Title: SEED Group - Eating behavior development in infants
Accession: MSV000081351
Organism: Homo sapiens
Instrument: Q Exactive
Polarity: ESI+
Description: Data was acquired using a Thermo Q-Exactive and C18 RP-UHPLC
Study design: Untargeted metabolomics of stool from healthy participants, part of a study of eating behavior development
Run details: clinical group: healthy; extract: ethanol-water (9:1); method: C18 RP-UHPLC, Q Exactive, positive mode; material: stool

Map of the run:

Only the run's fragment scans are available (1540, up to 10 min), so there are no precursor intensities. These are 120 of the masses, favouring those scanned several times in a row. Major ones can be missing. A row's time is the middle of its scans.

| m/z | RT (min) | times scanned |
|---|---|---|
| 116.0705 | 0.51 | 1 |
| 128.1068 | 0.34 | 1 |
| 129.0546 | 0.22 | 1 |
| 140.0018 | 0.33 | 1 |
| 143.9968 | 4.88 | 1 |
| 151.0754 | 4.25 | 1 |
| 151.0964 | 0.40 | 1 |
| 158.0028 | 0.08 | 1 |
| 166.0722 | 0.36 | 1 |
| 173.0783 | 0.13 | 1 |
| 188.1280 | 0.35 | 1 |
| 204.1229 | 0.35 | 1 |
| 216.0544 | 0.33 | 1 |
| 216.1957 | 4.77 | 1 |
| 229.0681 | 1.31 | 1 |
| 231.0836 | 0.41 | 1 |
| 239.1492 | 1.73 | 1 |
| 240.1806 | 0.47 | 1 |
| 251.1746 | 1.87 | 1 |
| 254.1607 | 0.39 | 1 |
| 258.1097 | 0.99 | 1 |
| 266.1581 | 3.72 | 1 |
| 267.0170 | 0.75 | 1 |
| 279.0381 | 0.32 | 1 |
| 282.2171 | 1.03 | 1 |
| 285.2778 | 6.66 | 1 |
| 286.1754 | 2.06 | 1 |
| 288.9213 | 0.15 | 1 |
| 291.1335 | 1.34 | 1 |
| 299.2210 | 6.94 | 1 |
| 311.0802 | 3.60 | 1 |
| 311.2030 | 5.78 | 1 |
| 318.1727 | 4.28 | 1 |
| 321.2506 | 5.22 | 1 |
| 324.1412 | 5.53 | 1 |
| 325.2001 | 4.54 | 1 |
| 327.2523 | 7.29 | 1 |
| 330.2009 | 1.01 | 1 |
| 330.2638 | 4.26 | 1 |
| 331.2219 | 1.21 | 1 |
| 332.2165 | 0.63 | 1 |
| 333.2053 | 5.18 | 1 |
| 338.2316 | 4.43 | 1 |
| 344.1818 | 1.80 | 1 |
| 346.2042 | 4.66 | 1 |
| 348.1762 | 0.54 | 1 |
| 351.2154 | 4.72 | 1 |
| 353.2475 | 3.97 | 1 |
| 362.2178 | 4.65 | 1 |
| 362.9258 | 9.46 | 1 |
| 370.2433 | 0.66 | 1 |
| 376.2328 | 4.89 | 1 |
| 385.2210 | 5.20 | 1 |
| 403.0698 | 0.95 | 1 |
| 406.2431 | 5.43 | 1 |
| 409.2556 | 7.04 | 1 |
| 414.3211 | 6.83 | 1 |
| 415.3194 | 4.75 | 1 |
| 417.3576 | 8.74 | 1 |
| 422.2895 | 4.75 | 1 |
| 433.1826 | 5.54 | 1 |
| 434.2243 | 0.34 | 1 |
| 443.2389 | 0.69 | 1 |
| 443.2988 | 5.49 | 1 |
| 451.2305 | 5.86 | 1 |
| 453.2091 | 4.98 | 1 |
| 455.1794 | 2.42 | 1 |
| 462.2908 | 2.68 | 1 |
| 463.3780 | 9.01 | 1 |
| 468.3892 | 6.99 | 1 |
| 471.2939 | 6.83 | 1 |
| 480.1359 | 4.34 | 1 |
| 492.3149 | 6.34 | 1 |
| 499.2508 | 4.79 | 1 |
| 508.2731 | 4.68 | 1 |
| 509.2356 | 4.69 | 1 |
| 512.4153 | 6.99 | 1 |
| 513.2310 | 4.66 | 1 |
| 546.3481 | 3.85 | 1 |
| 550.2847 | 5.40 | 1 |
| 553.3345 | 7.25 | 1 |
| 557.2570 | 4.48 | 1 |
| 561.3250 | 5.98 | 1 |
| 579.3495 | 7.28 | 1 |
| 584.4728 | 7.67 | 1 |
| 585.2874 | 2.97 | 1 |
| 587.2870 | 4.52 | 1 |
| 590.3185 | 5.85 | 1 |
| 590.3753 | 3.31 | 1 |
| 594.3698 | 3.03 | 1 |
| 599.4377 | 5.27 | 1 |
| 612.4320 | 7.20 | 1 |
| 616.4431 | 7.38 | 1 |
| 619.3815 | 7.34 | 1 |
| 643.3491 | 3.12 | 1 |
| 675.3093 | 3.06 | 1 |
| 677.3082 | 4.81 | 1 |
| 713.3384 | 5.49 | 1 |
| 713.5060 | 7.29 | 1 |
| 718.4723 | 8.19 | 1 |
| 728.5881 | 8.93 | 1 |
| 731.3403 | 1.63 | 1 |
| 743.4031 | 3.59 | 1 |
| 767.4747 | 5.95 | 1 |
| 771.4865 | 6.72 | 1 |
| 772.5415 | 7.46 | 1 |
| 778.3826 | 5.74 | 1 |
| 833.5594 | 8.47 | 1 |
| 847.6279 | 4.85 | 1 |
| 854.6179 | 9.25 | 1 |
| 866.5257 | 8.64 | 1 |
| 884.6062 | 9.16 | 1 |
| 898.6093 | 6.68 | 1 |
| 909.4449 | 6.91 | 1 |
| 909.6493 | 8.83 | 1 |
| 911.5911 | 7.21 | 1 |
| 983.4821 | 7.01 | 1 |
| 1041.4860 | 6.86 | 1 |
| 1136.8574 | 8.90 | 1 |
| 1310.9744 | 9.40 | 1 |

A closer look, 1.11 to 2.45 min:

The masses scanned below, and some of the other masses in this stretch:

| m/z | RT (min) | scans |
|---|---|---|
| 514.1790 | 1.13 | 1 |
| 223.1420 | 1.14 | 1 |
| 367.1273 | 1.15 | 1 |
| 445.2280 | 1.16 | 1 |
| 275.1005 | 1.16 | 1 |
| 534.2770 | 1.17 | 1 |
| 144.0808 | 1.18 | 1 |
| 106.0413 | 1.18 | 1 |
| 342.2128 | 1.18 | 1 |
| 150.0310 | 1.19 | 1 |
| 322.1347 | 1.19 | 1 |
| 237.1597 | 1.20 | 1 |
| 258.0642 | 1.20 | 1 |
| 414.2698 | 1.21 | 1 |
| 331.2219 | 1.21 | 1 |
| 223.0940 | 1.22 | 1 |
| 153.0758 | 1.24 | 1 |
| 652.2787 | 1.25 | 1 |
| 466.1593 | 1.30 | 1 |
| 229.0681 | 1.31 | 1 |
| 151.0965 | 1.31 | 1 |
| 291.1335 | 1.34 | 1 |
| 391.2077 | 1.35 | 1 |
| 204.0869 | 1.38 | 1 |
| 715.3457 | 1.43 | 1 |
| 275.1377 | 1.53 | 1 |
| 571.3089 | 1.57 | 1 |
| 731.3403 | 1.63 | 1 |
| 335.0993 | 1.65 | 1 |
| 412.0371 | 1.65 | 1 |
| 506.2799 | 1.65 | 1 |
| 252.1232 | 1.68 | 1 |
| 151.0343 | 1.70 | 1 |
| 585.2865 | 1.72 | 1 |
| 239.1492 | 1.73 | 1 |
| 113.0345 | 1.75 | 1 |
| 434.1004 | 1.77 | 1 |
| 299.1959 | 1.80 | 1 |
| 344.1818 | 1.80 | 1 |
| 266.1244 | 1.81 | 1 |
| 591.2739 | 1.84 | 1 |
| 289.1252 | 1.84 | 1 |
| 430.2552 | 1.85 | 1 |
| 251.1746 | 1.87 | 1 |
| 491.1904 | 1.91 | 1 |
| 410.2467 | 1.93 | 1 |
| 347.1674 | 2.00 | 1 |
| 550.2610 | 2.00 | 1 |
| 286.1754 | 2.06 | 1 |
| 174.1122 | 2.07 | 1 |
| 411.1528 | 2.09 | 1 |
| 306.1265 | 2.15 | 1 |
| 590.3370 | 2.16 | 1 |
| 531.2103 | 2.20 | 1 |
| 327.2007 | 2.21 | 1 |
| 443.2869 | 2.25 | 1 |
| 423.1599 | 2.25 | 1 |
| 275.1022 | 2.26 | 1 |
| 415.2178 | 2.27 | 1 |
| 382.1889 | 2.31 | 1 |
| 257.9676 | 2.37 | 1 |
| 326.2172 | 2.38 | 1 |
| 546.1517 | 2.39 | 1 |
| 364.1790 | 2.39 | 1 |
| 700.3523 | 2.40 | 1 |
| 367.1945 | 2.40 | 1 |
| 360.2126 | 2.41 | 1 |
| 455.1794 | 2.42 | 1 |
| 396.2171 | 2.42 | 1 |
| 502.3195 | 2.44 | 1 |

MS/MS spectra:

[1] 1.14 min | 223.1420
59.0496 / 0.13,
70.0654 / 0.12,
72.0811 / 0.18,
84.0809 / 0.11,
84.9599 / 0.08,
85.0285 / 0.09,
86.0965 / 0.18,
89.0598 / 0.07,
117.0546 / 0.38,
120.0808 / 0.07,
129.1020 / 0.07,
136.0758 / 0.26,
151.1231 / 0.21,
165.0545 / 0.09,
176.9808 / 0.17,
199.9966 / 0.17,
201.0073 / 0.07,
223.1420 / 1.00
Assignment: Likely formula C10H20N2O2 ([M+Na]+, ion C10H20N2NaO2+). Estimated probability 0.82. Class: Carboxylic acids and derivatives. This ion alone may not settle the call.
Peak formulas, by exact mass:
- 223.1420 = C10H20N2NaO2+ precursor
- 151.1231 = C9H15N2+
- 136.0758 = C8H10NO+
- 129.1020 = C6H13N2O+ (C4H7NaO lost)
- 120.0808 = C8H10N+
- 86.0965 = C5H12N+ (C5H8NNaO2 lost)
- 85.0285 = C4H5O2+ (C6H15N2Na lost)
- 84.0809 = C5H10N+ (C5H10NNaO2 lost)
- 72.0811 = C4H10N+ (C6H10NNaO2 lost)
- 70.0654 = C4H8N+ (C6H12NNaO2 lost)
- 59.0496 = C3H7O+ (C7H13N2NaO lost)

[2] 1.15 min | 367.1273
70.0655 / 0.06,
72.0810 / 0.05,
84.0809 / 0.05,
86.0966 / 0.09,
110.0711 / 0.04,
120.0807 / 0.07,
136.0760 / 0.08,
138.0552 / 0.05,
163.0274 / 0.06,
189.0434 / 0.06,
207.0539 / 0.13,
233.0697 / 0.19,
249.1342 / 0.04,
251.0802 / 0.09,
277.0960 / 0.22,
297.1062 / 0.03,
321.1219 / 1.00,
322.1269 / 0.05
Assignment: Neutral losses: CH2O2 to 321.1219. Small ions: 138.0552 C7H8NO2+, 136.0760 C8H10NO+, 120.0807 C8H10N+, 86.0966 C5H12N+, 70.0655 C4H8N+.

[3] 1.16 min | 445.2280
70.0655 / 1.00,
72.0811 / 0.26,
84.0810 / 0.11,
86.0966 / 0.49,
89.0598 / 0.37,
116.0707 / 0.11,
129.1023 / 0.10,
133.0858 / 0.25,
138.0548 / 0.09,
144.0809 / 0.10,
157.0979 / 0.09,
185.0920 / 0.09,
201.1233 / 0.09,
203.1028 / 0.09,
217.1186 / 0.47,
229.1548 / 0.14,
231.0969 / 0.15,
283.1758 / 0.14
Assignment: Neutral losses: C6H10O5 to 283.1758. Small ions: 144.0809 C10H10N+, 129.1023 C6H13N2O+, 116.0707 C5H10NO2+, 89.0598 C4H9O2+, 86.0966 C5H12N+, 84.0810 C5H10N+, 72.0811 C4H10N+, 70.0655 C4H8N+. Possible markers: 89.0598 (polyethylene glycol unit), 86.0966 (leucine or isoleucine immonium), 70.0655 (proline immonium). Tentative formulas, best first: C19H33N4O8+, score 0.09.

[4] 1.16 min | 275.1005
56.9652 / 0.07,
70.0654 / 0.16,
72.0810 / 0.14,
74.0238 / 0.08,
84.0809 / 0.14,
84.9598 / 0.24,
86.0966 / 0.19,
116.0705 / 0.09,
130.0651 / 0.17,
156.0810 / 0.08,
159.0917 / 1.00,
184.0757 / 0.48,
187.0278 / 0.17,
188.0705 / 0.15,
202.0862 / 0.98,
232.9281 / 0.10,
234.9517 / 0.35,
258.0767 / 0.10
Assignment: Small ions: 159.0917 C10H11N2+, 130.0651 C9H8N+, 116.0705 C5H10NO2+, 86.0966 C5H12N+, 84.0809 C5H10N+, 74.0238 C2H4NO2+, 72.0810 C4H10N+, 70.0654 C4H8N+. Possible markers: 159.0917 (tryptophan immonium), 130.0651 (indole methylene), 70.0654 (proline immonium).

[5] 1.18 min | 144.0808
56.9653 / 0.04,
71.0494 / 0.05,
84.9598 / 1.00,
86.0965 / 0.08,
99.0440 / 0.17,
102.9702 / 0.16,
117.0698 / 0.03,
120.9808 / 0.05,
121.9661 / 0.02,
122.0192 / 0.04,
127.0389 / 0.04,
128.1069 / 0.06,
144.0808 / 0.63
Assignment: Ion formula probably C10H10N+. Some main peaks are unassigned, so the spectrum may be mixed.

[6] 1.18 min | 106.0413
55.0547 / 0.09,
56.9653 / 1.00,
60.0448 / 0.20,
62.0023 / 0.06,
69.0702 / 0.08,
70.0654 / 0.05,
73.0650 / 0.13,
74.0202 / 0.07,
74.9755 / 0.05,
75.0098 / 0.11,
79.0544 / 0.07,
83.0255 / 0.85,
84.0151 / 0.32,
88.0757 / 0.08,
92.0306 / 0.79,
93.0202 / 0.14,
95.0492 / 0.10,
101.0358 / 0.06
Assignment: Small ions: 70.0654 C4H8N+, 55.0547 C4H7+.

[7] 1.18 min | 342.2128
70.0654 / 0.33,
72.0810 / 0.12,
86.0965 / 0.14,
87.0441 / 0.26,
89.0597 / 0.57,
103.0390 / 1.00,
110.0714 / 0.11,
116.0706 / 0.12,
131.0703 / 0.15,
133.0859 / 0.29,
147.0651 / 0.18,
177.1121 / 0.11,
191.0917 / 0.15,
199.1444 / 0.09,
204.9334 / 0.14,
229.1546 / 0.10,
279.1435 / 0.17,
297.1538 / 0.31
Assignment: Ion formula probably C14H32NO8+. Estimated probability 0.81.
Peak formulas, by exact mass:
- 297.1538 = C12H25O8+ (C2H7N lost)
- 279.1435 = C12H23O7+
- 177.1121 = C8H17O4+ (C6H15NO4 lost)
- 147.0651 = C6H11O4+
- 131.0703 = C6H11O3+
- 103.0390 = C4H7O3+
- 89.0597 = C4H9O2+
- 87.0441 = C4H7O2+

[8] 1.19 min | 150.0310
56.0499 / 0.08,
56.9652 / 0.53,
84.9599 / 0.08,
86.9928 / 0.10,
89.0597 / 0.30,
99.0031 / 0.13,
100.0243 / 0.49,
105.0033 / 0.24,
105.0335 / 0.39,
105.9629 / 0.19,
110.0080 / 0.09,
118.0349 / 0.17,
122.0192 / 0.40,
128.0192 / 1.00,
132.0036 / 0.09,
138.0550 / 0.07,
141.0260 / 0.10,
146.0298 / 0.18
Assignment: Small ions: 89.0597 C4H9O2+, 56.0499 C3H6N+. Possible markers: 89.0597 (polyethylene glycol unit).

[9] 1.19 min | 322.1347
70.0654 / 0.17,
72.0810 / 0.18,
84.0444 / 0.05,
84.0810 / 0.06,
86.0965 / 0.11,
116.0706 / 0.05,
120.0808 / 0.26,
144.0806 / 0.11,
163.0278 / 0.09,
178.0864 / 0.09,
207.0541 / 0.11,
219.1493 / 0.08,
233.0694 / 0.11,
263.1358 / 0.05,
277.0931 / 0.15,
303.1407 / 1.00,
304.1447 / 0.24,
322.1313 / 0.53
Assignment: Small ions: 144.0806 C10H10N+, 120.0808 C8H10N+, 86.0965 C5H12N+, 84.0810 C5H10N+, 72.0810 C4H10N+, 70.0654 C4H8N+. Possible markers: 120.0808 (phenylalanine immonium), 70.0654 (proline immonium).

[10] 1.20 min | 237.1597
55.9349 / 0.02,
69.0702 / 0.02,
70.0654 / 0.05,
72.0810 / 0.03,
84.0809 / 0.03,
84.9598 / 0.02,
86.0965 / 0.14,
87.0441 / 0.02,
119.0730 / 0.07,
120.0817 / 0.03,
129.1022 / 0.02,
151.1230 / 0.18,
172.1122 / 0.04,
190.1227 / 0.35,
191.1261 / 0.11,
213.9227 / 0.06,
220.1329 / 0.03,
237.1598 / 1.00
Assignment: Ion formula probably C13H21N2O2+. Estimated probability 0.53.
Peak formulas, by exact mass:
- 237.1598 = C13H21N2O2+ precursor
- 220.1329 = C13H18NO2+ (NH3 lost)
- 190.1227 = C12H16NO+ (CH5NO lost)
- 172.1122 = C12H14N+
- 151.1230 = C9H15N2+ (C4H6O2 lost)
- 129.1022 = C6H13N2O+ (C7H8O lost)
- 120.0817 = C8H10N+ (C5H11NO2 lost)
- 119.0730 = C8H9N+•
- 87.0441 = C4H7O2+ (C9H14N2 lost)
- 86.0965 = C5H12N+ (C8H9NO2 lost)
- 84.0809 = C5H10N+ (C8H11NO2 lost)
- 72.0810 = C4H10N+ (C9H11NO2 lost)
- 70.0654 = C4H8N+ (C9H13NO2 lost)
- 69.0702 = C5H9+ (C8H12N2O2 lost)

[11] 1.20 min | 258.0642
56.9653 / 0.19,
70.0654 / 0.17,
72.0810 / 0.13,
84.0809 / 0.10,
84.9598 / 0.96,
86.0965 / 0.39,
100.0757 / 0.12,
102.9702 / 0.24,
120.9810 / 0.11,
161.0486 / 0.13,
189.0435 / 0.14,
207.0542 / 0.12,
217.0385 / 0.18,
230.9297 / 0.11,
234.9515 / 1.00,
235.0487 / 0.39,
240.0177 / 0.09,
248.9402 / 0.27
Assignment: Likely calcium adduct ion: CaC9H16NO5+. Estimated probability 0.54.

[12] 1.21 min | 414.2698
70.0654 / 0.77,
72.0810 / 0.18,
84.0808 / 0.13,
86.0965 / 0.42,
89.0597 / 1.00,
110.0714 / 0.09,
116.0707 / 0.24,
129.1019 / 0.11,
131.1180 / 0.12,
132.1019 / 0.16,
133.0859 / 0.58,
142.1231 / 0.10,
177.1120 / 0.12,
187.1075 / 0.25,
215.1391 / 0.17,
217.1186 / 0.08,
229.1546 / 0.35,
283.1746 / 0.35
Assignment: Small ions: 142.1231 C8H16NO+, 116.0707 C5H10NO2+, 89.0597 C4H9O2+, 86.0965 C5H12N+, 84.0808 C5H10N+, 72.0810 C4H10N+, 70.0654 C4H8N+. Possible markers: 89.0597 (polyethylene glycol unit), 86.0965 (leucine or isoleucine immonium), 70.0654 (proline immonium).

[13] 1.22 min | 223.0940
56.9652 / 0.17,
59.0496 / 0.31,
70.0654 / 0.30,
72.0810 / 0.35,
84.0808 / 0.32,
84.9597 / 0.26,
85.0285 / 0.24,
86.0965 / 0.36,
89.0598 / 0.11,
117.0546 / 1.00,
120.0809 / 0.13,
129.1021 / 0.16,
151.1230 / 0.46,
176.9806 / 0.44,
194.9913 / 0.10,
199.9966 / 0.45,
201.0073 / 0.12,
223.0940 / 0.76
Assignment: Small ions: 120.0809 C8H10N+, 117.0546 C5H9O3+, 89.0598 C4H9O2+, 86.0965 C5H12N+, 85.0285 C4H5O2+, 84.0808 C5H10N+, 72.0810 C4H10N+, 70.0654 C4H8N+, 59.0496 C3H7O+. Possible markers: 86.0965 (leucine or isoleucine immonium), 84.0808 (lysine or pipecolate immonium), 70.0654 (proline immonium).

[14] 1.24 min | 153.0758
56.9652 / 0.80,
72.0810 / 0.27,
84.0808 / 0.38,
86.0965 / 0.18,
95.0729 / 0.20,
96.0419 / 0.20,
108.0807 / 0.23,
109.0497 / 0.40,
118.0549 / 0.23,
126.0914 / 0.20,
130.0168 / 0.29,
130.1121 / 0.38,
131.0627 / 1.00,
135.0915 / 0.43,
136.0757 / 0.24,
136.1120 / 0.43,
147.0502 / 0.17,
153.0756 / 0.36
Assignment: Small ions: 86.0965 C5H12N+, 84.0808 C5H10N+. Possible markers: 86.0965 (leucine or isoleucine immonium), 84.0808 (lysine or pipecolate immonium).

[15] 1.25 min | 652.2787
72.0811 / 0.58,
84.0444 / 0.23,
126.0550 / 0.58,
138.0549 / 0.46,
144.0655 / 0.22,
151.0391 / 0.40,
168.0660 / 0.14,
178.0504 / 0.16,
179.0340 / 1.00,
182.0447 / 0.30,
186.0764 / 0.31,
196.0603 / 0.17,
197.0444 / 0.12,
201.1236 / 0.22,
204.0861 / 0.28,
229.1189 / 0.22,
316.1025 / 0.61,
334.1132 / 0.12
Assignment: Small ions: 168.0660 C8H10NO3+, 144.0655 C6H10NO3+, 84.0444 C4H6NO+, 72.0811 C4H10N+. Possible markers: 84.0444 (glutamate or glutamine fragment).

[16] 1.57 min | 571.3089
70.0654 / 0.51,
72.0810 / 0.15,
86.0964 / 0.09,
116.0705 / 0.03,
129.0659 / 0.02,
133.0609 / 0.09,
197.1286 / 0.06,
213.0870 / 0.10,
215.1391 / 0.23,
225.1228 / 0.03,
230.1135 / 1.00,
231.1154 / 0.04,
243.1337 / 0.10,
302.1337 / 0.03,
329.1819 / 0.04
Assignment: Small ions: 86.0964 C5H12N+, 72.0810 C4H10N+, 70.0654 C4H8N+. Possible markers: 70.0654 (proline immonium).

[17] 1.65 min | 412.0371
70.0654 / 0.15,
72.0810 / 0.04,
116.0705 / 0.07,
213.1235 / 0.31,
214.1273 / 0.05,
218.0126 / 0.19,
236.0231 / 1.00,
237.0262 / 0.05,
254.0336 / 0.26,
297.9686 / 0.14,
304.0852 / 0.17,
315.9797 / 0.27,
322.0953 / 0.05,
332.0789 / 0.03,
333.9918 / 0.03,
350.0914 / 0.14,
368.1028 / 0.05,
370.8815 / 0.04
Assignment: Small ions: 116.0705 C5H10NO2+, 70.0654 C4H8N+.

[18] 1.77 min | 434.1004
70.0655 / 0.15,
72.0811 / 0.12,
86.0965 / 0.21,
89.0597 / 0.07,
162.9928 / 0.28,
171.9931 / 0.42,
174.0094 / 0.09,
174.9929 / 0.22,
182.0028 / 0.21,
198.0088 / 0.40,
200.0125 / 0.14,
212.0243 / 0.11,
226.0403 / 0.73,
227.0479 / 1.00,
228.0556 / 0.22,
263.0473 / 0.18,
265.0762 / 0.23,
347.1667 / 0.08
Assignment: Small ions: 89.0597 C4H9O2+, 86.0965 C5H12N+, 72.0811 C4H10N+, 70.0655 C4H8N+. Possible markers: 86.0965 (leucine or isoleucine immonium), 70.0655 (proline immonium). Tentative formulas, best first: C19H20N3O7S+, score 0.43.

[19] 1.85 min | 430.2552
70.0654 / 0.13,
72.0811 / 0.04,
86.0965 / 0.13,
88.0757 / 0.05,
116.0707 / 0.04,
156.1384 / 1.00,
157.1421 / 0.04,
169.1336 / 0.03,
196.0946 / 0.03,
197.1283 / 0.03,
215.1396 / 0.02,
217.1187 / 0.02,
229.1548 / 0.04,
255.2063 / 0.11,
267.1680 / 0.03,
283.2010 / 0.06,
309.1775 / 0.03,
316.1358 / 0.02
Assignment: Small ions: 88.0757 C4H10NO+, 86.0965 C5H12N+, 70.0654 C4H8N+. Tentative formulas, best first: C20H36N3O7+, score 0.10.

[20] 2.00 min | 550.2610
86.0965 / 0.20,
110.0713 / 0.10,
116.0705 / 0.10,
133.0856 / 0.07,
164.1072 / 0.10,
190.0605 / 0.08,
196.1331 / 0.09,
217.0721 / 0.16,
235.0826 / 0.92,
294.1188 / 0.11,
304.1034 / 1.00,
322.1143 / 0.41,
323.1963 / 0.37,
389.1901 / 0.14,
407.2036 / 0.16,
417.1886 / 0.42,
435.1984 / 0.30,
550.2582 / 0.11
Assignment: Likely formula C24H35N7O8 ([M+H]+, ion C24H36N7O8+). Estimated probability 0.83. Class: Polypeptides.
Peak formulas, by exact mass:
- 550.2582 = C24H36N7O8+ precursor
- 435.1984 = C19H27N6O6+ (C5H9NO2 lost)
- 407.2036 = C18H27N6O5+ (C6H9NO3 lost)
- 322.1143 = C13H16N5O5+
- 217.0721 = C10H9N4O2+
- 196.1331 = C11H18NO2+
- 190.0605 = C9H8N3O2+
- 164.1072 = C10H14NO+
- 116.0705 = C5H10NO2+
- 110.0713 = C5H8N3+
- 86.0965 = C5H12N+

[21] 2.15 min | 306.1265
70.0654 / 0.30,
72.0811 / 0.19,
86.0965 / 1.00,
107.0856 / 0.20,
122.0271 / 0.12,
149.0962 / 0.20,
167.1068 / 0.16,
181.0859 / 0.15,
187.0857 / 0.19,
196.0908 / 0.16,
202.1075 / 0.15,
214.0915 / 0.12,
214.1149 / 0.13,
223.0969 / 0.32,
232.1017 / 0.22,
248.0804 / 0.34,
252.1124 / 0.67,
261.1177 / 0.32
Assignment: Small ions: 107.0856 C8H11+, 86.0965 C5H12N+, 72.0811 C4H10N+, 70.0654 C4H8N+. Possible markers: 86.0965 (leucine or isoleucine immonium), 70.0654 (proline immonium).

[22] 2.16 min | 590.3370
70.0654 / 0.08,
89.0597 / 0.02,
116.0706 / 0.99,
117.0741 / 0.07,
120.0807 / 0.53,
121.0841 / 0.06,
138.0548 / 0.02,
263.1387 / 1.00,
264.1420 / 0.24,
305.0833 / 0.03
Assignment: Small ions: 120.0807 C8H10N+, 116.0706 C5H10NO2+, 70.0654 C4H8N+. Possible markers: 120.0807 (phenylalanine immonium).

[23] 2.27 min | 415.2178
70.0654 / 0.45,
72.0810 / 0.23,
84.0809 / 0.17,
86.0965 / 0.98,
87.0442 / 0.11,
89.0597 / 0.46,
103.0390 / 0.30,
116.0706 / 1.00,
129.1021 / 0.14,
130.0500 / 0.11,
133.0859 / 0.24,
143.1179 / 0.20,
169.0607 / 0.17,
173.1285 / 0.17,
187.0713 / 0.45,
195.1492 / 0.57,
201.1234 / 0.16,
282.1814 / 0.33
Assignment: Ion formula probably C18H31N4O7+. This ion alone may not settle the call. Estimated probability 0.63.
Peak formulas, by exact mass:
- 282.1814 = C14H24N3O3+ (C4H7NO4 lost)
- 201.1234 = C9H17N2O3+
- 195.1492 = C11H19N2O+
- 187.0713 = C7H11N2O4+
- 173.1285 = C8H17N2O2+
- 169.0607 = C7H9N2O3+
- 143.1179 = C7H15N2O+
- 130.0500 = C5H8NO3+
- 129.1021 = C6H13N2O+
- 116.0706 = C5H10NO2+
- 103.0390 = C4H7O3+
- 89.0597 = C4H9O2+
- 87.0442 = C4H7O2+
- 86.0965 = C5H12N+
- 84.0809 = C5H10N+
- 72.0810 = C4H10N+
- 70.0654 = C4H8N+

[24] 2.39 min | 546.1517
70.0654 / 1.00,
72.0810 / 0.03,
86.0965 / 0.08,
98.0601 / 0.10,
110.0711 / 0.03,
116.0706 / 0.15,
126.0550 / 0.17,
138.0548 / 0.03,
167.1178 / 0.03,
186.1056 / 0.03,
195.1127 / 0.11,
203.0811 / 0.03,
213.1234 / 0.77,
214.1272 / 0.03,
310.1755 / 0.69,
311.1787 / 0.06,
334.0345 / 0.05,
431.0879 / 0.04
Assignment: Small ions: 116.0706 C5H10NO2+, 86.0965 C5H12N+, 70.0654 C4H8N+. Possible markers: 70.0654 (proline immonium).

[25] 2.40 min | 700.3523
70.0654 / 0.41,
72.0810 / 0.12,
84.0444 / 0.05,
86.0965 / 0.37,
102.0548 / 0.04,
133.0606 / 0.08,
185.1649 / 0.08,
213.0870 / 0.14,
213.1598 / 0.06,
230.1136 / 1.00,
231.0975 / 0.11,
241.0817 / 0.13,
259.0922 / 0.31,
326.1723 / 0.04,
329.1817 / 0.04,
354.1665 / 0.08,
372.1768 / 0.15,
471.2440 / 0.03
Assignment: Small ions: 86.0965 C5H12N+, 72.0810 C4H10N+, 70.0654 C4H8N+. Possible markers: 86.0965 (leucine or isoleucine immonium), 70.0654 (proline immonium).

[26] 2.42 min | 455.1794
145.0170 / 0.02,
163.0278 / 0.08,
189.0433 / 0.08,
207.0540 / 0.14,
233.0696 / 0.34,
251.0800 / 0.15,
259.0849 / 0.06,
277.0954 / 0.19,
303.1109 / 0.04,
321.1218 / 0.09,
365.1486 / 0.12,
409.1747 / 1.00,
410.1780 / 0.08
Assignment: Reads as metal adduct ion. Estimated probability 0.56.

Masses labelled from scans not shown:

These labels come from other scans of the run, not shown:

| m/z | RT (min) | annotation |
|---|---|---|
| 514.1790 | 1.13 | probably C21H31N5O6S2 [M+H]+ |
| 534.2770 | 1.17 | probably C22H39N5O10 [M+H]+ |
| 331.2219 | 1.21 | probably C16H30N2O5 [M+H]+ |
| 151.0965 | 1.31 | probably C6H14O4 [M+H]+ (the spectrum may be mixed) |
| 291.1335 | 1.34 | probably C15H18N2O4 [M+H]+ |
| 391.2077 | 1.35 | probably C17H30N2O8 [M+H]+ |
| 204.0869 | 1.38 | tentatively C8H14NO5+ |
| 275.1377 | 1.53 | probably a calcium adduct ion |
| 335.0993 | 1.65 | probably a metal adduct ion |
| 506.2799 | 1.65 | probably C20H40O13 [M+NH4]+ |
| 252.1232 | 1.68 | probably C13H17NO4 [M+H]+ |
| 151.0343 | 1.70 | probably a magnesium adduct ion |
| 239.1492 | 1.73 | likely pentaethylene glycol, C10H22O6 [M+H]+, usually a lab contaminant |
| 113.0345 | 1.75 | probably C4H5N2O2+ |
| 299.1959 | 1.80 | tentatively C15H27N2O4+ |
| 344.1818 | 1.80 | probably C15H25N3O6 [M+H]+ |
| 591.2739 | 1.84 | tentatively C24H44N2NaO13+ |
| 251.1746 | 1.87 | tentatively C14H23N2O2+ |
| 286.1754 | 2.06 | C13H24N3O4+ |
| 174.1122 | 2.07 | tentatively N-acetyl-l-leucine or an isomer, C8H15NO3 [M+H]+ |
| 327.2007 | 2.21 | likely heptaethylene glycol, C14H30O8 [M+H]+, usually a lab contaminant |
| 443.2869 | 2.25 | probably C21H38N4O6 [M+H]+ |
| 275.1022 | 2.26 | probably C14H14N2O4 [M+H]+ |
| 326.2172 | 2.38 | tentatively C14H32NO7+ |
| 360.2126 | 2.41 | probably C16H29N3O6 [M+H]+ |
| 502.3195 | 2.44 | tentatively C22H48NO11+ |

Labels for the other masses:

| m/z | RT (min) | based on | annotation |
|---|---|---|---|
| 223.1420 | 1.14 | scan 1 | probably C10H20N2O2 [M+Na]+ |
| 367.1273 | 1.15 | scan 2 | not assigned |
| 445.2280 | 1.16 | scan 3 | not assigned |
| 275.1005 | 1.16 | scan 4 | not assigned |
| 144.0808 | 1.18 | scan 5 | tentatively C10H10N+ (the spectrum may be mixed) |
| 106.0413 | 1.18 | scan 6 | not assigned |
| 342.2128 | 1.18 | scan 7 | tentatively C14H32NO8+ |
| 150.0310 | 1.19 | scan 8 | not assigned |
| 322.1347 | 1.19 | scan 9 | not assigned |
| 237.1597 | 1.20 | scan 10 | tentatively C13H21N2O2+ |
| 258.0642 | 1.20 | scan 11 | probably a calcium adduct ion |
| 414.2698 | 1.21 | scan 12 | not assigned |
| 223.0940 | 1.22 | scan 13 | not assigned |
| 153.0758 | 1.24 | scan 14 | not assigned |
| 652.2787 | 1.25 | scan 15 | not assigned |
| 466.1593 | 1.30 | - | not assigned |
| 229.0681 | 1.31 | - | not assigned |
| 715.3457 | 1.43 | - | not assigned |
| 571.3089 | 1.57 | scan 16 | not assigned |
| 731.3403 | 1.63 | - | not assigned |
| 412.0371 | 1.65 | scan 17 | not assigned |
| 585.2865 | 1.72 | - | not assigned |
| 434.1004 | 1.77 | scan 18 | not assigned |
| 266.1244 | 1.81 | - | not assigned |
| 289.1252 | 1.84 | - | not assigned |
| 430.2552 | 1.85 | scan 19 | not assigned |
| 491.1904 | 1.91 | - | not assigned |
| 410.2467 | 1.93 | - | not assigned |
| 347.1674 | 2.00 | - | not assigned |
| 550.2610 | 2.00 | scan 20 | probably C24H35N7O8 [M+H]+ |
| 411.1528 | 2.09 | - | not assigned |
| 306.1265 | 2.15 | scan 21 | not assigned |
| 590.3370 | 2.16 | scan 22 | not assigned |
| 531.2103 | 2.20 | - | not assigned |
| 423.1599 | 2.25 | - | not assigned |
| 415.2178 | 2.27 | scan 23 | tentatively C18H31N4O7+ |
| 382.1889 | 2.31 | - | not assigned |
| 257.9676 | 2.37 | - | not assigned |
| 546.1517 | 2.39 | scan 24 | not assigned |
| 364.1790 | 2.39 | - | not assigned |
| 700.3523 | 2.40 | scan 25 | not assigned |
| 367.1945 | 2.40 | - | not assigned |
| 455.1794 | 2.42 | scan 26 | probably a metal adduct ion |
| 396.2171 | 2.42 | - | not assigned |